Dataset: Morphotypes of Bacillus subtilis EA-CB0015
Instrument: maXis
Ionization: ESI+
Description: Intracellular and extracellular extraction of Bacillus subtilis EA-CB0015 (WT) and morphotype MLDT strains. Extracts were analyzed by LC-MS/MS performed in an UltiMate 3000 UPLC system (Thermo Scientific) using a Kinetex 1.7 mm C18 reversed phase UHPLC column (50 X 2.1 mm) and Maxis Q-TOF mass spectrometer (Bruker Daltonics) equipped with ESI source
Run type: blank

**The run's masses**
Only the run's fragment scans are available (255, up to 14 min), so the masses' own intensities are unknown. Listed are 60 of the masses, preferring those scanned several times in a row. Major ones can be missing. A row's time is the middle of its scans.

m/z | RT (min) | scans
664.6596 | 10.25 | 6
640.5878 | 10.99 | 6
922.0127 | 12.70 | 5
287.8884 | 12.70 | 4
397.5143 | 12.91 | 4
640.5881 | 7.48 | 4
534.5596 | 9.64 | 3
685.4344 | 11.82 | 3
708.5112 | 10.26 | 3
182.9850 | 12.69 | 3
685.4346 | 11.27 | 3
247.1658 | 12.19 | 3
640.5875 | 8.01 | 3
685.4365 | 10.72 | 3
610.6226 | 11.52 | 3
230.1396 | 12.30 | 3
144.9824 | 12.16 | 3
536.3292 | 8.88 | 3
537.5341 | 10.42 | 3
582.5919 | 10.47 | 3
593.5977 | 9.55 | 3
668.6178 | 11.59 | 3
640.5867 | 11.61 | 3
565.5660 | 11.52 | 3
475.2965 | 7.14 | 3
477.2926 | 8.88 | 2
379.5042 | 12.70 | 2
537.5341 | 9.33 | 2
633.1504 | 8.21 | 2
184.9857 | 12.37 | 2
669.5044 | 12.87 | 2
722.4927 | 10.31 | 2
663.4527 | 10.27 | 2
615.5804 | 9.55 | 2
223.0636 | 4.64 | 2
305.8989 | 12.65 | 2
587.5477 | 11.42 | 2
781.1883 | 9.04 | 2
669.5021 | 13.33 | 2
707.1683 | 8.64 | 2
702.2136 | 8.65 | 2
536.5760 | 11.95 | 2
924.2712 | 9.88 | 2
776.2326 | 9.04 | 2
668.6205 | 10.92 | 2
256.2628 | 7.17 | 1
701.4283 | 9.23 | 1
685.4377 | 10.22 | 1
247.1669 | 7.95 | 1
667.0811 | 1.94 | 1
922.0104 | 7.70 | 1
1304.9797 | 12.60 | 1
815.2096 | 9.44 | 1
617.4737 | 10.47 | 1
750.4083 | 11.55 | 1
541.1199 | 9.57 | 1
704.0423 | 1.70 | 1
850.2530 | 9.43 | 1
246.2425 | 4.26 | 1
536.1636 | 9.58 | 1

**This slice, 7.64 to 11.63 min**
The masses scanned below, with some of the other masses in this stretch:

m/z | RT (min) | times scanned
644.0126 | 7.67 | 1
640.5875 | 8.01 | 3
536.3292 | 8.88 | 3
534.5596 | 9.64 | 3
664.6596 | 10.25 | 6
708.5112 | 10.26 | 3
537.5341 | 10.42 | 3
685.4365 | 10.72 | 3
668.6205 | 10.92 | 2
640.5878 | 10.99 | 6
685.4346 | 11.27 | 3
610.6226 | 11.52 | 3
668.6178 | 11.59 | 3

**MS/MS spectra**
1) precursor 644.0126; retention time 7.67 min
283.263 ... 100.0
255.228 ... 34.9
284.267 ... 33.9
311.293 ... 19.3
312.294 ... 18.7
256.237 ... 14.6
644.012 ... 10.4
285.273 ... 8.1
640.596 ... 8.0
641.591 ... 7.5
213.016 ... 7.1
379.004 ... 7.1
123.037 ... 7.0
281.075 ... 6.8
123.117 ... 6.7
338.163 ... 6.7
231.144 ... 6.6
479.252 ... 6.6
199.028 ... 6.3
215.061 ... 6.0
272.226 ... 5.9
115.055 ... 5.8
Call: Unassigned.

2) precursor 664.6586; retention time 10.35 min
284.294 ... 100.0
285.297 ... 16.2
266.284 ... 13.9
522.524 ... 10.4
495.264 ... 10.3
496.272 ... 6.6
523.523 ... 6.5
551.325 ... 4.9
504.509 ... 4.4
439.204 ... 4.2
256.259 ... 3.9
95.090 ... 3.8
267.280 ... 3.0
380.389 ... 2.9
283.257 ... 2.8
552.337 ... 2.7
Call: Tentatively the lipid Cer 43:1;O2 (C43H85NO3, [M+H]+).
Fragment ions: 266.284: C18H36N+ | 284.294: C18H38NO+ | 522.524: C34H68NO2+

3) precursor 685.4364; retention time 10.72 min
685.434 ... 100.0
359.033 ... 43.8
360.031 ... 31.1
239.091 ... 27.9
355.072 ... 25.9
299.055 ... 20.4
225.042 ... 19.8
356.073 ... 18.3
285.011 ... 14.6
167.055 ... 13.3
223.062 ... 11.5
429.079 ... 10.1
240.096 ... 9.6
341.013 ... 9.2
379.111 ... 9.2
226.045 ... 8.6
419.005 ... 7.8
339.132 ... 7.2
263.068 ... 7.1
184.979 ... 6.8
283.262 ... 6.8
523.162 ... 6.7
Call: Reads as siloxane background ion. A better scan would help confirm this.

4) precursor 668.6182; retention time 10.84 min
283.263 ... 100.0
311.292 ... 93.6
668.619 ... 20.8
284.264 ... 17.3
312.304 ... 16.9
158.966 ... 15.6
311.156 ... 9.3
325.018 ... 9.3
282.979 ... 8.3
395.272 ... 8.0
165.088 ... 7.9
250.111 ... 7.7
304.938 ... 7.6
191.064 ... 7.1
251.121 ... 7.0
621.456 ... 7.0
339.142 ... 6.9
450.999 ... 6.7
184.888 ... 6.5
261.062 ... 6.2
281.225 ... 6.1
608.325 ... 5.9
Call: Best ion formula, uncertain: C41H82NO5+.

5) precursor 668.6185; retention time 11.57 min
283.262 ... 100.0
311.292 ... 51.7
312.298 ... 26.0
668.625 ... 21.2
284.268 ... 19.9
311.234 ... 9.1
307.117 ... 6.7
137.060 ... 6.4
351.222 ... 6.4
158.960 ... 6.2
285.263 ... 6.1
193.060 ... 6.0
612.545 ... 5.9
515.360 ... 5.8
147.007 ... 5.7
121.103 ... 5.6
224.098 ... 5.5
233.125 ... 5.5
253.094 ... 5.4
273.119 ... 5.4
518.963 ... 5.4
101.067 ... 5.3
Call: Best ion formula, uncertain: C41H82NO5+.
Fragment ions: 121.103: C9H13+ | 137.060: C8H9O2+ | 283.262: C18H35O2+ | 668.625: C41H82NO5+ (precursor)

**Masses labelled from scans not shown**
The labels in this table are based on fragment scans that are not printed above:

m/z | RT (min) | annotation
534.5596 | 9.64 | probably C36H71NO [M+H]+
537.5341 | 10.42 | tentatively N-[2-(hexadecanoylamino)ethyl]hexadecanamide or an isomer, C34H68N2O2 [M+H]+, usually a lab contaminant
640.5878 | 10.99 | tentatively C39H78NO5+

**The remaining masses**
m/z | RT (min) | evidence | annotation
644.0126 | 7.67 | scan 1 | unlabelled
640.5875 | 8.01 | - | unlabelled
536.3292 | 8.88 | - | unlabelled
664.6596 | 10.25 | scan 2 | tentatively Cer 43:1;O2, C43H85NO3 [M+H]+
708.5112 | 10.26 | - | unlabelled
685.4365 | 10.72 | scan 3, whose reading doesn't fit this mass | unlabelled
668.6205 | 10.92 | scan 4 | tentatively C41H82NO5+
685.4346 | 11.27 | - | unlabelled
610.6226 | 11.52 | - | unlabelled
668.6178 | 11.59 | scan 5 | tentatively C41H82NO5+